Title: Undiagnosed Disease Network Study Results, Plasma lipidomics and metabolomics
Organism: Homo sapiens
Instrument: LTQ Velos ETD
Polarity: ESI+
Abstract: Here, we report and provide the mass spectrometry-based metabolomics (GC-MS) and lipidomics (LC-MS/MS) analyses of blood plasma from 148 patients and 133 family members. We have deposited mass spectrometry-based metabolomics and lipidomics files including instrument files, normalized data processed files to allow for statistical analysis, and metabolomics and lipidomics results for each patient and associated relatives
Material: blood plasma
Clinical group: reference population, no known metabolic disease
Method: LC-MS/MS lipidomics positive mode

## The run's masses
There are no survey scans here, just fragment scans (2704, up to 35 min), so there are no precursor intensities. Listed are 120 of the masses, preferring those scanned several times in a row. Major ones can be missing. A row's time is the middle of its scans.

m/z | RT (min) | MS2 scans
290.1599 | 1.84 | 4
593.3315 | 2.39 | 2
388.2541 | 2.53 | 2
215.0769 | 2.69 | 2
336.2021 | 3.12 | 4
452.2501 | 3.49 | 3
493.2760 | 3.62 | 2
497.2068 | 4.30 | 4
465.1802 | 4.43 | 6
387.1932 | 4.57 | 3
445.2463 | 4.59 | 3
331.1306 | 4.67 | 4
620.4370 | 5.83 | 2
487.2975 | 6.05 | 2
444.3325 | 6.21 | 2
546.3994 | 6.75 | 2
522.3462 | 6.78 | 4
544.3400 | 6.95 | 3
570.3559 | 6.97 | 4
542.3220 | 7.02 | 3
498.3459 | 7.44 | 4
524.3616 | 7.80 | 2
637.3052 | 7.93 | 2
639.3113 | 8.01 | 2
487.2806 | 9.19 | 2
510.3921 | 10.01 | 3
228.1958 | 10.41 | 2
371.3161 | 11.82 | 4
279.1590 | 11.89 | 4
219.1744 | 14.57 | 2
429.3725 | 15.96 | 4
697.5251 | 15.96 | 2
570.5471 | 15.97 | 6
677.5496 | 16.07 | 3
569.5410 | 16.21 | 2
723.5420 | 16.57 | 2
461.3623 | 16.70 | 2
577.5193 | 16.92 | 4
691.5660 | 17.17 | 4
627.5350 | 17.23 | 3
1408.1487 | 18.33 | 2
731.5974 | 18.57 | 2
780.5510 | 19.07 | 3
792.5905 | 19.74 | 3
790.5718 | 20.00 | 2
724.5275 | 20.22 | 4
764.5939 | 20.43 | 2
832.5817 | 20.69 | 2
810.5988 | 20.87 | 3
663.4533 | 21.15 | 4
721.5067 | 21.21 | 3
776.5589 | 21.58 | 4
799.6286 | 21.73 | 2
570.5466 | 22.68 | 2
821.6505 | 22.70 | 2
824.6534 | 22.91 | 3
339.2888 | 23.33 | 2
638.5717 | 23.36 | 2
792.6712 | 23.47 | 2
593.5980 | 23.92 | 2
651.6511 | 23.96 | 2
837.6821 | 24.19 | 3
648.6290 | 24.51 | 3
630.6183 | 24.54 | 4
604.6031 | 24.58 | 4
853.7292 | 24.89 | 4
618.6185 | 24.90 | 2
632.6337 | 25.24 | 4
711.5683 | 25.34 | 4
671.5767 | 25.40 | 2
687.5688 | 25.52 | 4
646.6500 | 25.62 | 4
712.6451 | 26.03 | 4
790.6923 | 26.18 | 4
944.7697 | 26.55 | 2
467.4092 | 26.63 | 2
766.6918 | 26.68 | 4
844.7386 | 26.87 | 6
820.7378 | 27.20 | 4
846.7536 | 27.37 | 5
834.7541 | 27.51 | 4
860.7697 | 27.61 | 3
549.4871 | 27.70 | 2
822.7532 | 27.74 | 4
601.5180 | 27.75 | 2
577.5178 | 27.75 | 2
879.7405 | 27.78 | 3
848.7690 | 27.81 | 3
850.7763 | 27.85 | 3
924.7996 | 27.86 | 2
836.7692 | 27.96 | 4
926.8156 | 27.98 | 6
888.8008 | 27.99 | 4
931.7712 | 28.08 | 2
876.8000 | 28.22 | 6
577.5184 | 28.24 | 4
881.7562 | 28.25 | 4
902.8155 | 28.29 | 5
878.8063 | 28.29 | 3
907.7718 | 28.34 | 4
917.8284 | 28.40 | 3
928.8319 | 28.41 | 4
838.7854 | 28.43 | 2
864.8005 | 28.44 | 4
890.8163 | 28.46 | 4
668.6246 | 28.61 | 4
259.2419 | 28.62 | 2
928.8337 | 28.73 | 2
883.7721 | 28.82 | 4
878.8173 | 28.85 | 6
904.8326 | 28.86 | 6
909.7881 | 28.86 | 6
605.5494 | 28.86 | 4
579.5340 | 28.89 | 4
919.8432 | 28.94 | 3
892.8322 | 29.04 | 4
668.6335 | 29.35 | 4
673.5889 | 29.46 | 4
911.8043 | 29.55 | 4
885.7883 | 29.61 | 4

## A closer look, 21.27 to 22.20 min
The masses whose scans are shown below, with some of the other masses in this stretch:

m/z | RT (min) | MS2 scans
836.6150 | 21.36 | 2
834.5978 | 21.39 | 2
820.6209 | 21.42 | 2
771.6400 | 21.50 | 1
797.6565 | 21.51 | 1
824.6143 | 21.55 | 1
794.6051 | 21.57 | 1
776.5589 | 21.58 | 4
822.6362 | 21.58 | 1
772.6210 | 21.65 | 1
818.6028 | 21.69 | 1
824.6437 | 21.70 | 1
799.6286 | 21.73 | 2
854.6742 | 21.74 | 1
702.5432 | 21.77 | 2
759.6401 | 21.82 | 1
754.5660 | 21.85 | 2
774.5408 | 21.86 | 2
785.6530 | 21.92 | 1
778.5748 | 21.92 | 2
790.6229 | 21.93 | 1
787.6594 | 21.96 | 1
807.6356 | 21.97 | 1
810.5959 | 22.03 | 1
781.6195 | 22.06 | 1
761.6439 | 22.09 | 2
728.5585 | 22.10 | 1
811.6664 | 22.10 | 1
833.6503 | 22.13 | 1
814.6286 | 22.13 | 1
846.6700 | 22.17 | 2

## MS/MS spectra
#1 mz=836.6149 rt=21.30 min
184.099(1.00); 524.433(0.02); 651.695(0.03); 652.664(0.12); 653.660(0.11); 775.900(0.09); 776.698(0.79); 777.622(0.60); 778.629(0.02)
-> Tentative composition C48H87NO8P+. This scan alone may not settle the call.

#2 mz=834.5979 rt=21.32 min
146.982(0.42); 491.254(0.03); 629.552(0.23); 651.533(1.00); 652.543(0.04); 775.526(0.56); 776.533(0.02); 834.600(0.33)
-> Tentative composition C46H86NNaO8P+. Likely class: Glycerophospholipids.
Peaks: 146.982: C2H5NaO4P+; 629.552: C41H73O4+; 775.526: C43H77NaO8P+ loss of C3H9N; 834.600: precursor

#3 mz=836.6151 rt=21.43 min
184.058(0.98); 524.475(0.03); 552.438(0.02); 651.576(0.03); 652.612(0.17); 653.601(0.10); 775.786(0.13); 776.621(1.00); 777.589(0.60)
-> Tentative composition C48H87NO8P+. This scan alone may not settle the call.

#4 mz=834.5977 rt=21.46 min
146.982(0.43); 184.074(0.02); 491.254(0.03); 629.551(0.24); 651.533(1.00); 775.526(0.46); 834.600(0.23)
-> Tentative composition C46H86NNaO8P+. Likely class: Glycerophospholipids.
Peaks: 146.982: C2H5NaO4P+; 629.551: C41H73O4+; 775.526: C43H77NaO8P+ loss of C3H9N; 834.600: precursor

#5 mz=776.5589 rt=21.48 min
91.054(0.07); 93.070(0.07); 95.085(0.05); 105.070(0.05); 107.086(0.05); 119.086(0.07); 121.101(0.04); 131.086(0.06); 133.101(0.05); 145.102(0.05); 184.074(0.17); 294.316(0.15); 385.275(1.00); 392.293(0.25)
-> Ion formula C45H79NO7P+; adduct and structure open. Likely class: Glycerophospholipids.
Peaks: 91.054: C7H7+; 93.070: C7H9+; 95.085: C7H11+; 105.070: C8H9+; 107.086: C8H11+; 119.086: C9H11+; 131.086: C10H11+; 133.101: C10H13+; 145.102: C11H13+; 184.074: C5H15NO4P+; 294.316: C20H40N+; 385.275: C25H37O3+; 392.293: C20H43NO4P+

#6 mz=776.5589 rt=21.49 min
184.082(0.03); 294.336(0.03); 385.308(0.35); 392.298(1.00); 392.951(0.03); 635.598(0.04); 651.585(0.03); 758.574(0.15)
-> Ion formula C45H79NO7P+; adduct and structure open. This scan alone may not settle the call.

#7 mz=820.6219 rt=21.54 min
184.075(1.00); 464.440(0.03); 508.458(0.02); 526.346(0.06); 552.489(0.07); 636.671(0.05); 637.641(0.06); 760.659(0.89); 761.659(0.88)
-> Level 3: PC O-40:6 | C48H86NO7P | [M+H]+.
Peaks: 184.075: C12H10NO+

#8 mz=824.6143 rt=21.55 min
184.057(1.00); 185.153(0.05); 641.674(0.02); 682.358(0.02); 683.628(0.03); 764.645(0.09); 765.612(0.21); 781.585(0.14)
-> Tentative composition C47H87NO8P+. This scan alone may not settle the call.

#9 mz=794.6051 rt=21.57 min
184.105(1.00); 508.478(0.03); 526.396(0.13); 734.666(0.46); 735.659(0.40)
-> Tentative composition C46H85NO7P+. This scan alone may not settle the call. Some main peaks are unassigned, so the spectrum may be mixed.

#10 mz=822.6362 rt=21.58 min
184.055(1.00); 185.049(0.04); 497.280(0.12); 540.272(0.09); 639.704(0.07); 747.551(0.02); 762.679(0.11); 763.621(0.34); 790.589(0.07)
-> Tentative composition C48H89NO7P+. This scan alone may not settle the call. Some main peaks are unassigned, so the spectrum may be mixed.

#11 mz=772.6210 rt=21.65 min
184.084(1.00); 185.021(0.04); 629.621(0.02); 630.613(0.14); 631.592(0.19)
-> Tentative composition C44H87NO7P+. Some main peaks are unassigned, so the spectrum may be mixed.

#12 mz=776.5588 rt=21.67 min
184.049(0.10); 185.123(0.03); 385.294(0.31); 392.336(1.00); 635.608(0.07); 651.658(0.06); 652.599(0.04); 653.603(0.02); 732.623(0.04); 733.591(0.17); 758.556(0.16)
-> Tentative composition C45H79NO7P+. This scan alone may not settle the call.

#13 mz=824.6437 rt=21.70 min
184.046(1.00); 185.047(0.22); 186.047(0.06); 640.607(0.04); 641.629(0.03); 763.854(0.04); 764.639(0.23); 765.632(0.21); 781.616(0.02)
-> Tentative composition C48H89NO7P+. The selected precursor is its M+2 isotope peak.

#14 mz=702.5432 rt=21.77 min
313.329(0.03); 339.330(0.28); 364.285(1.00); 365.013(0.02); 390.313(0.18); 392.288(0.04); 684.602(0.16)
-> Tentative composition C39H77NO7P+. This scan alone may not settle the call.
Peaks: 364.285: C22H38NO3+; 390.313: C21H45NO3P+

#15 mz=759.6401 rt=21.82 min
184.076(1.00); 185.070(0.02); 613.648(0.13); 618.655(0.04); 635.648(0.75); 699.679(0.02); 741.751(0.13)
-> Tentative composition C43H88N2O6P+. This scan alone may not settle the call.
Peaks: 184.076: C12H10NO+; 635.648: C41H83N2O2+ loss of C2H5O4P

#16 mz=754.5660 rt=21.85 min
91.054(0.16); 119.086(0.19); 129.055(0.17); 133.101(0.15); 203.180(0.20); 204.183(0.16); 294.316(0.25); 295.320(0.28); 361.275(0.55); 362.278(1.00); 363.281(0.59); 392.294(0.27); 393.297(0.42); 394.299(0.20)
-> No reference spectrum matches. Formula: undetermined. By mass alone: 133.101 C10H13+, 129.055 C6H9O3+, 119.086 C9H11+, 91.054 C7H7+. Commonly read as 91.054 (benzyl or tropylium), though other structures fit.

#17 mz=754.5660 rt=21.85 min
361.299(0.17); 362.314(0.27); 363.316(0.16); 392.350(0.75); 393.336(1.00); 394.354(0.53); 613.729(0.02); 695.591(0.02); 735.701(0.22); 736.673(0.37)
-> Tentative composition C43H79NO7P+. The selected precursor is its M+2 isotope peak.

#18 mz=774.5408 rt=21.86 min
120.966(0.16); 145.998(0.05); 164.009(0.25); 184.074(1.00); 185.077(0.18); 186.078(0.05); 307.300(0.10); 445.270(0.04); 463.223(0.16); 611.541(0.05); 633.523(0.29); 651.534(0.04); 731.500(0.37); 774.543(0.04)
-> Tentative composition C43H78NNaO7P+. Likely class: Glycerophospholipids. This scan alone may not settle the call.
Peaks: 145.998: C2H6NNaO3P+; 164.009: C2H8NNaO4P+; 307.300: C21H39O+; 463.223: C23H37NaO6P+; 611.541: C41H71O3+ loss of C2H7NNaO4P; 731.500: C41H73NaO7P+ loss of C2H5N; 774.543: precursor

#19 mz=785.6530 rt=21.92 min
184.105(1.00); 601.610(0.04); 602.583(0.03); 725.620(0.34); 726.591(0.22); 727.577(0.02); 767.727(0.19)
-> Ion formula C45H90N2O6P+; adduct and structure open. This scan alone may not settle the call. Some main peaks are unassigned, so the spectrum may be mixed.

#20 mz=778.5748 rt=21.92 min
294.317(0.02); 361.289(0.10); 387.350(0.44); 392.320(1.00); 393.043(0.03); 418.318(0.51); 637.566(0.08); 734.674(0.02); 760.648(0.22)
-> Tentative composition C45H81NO7P+. This scan alone may not settle the call.
Peaks: 361.289: C27H37+; 387.350: C26H45NO+•

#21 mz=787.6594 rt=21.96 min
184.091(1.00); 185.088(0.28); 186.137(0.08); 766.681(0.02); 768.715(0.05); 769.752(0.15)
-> Tentative composition C45H90N2O6P+. The selected precursor is its M+2 isotope peak.

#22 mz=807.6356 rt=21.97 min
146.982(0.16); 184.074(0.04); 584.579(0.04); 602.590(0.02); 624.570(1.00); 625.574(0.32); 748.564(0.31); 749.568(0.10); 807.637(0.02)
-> [M+Na]+ of SM 40:2;O2, C45H89N2O6P.
Peaks: 146.982: C2H5NaO4P+; 748.564: C42H80NNaO6P+ loss of C3H9N; 807.637: precursor

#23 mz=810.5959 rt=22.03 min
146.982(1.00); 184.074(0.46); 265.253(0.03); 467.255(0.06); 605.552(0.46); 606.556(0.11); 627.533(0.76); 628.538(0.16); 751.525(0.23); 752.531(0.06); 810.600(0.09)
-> Tentative composition C44H86NNaO8P+. This scan alone may not settle the call.
Peaks: 146.982: C2H5NaO4P+; 467.255: C23H41NaO6P+; 605.552: C39H73O4+; 751.525: C41H77NaO8P+ loss of C3H9N; 810.600: precursor

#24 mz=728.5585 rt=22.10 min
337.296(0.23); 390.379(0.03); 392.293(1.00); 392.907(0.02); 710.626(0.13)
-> Likely formula C41H78NO7P ([M+H]+, ion C41H79NO7P+). Likely class: Glycerophospholipids.
Peaks: 392.293: C20H43NO4P+

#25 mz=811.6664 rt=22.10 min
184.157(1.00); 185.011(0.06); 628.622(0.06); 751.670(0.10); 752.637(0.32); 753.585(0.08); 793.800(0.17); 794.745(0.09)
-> Probably SM 42:3;O2, C47H91N2O6P, as [M+H]+. This scan alone may not settle the call.
Peaks: 185.011: C6H6N2O3P+

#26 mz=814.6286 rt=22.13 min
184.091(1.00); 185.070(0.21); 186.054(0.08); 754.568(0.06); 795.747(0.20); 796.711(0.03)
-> Tentative composition C46H89NO8P+. This scan alone may not settle the call. Some main peaks are unassigned, so the spectrum may be mixed.

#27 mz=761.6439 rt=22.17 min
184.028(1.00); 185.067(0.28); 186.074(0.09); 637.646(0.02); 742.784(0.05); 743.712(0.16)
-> Tentative composition C43H88N2O6P+. The selected precursor is its M+2 isotope peak.

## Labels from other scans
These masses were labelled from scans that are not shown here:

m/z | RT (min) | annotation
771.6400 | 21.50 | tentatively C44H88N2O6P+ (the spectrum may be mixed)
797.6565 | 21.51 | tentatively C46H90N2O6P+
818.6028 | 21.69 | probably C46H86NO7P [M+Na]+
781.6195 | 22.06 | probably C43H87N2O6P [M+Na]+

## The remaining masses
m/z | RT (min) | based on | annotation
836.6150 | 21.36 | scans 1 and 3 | tentatively C48H87NO8P+
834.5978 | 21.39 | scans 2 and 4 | tentatively C46H86NNaO8P+
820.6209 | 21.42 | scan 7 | PC O-40:6, C48H86NO7P [M+H]+
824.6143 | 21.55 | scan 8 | tentatively C47H87NO8P+
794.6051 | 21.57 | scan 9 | tentatively C46H85NO7P+ (the spectrum may be mixed)
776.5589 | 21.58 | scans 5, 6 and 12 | C45H79NO7P+
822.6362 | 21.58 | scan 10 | tentatively C48H89NO7P+ (the spectrum may be mixed)
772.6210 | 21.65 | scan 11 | tentatively C44H87NO7P+ (the spectrum may be mixed)
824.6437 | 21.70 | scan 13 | perhaps an isotope peak of C48H89NO7P+
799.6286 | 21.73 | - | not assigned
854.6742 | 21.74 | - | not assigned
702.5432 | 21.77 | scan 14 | tentatively C39H77NO7P+
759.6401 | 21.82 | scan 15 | tentatively C43H88N2O6P+
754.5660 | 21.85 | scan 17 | perhaps an isotope peak of C43H79NO7P+
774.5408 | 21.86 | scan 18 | tentatively C43H78NNaO7P+
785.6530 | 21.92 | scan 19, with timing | probably [M+H]+ of the molecule that gives 807.6356 (SM 40:2;O2)
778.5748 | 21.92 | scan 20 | tentatively C45H81NO7P+
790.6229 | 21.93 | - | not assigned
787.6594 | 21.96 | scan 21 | perhaps an isotope peak of C45H90N2O6P+
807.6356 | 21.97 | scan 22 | SM 40:2;O2, C45H89N2O6P [M+Na]+
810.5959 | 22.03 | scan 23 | tentatively C44H86NNaO8P+
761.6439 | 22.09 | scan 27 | perhaps an isotope peak of C43H88N2O6P+
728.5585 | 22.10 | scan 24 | probably C41H78NO7P [M+H]+
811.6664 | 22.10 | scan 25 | likely SM 42:3;O2, C47H91N2O6P [M+H]+
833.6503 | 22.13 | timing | probably [M+Na]+ of the molecule that gives 811.6664 (likely SM 42:3;O2)
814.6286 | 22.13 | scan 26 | tentatively C46H89NO8P+ (the spectrum may be mixed)
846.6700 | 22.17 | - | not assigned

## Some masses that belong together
- At 21.97 min, 2 masses probably come from one molecule, SM 40:2;O2 (C45H89N2O6P): 807.6356 [M+Na]+ and 785.6530 [M+H]+.
- At 22.10 min, 2 masses probably come from one molecule, likely SM 42:3;O2 (C47H91N2O6P): 811.6664 [M+H]+ and 833.6503 [M+Na]+.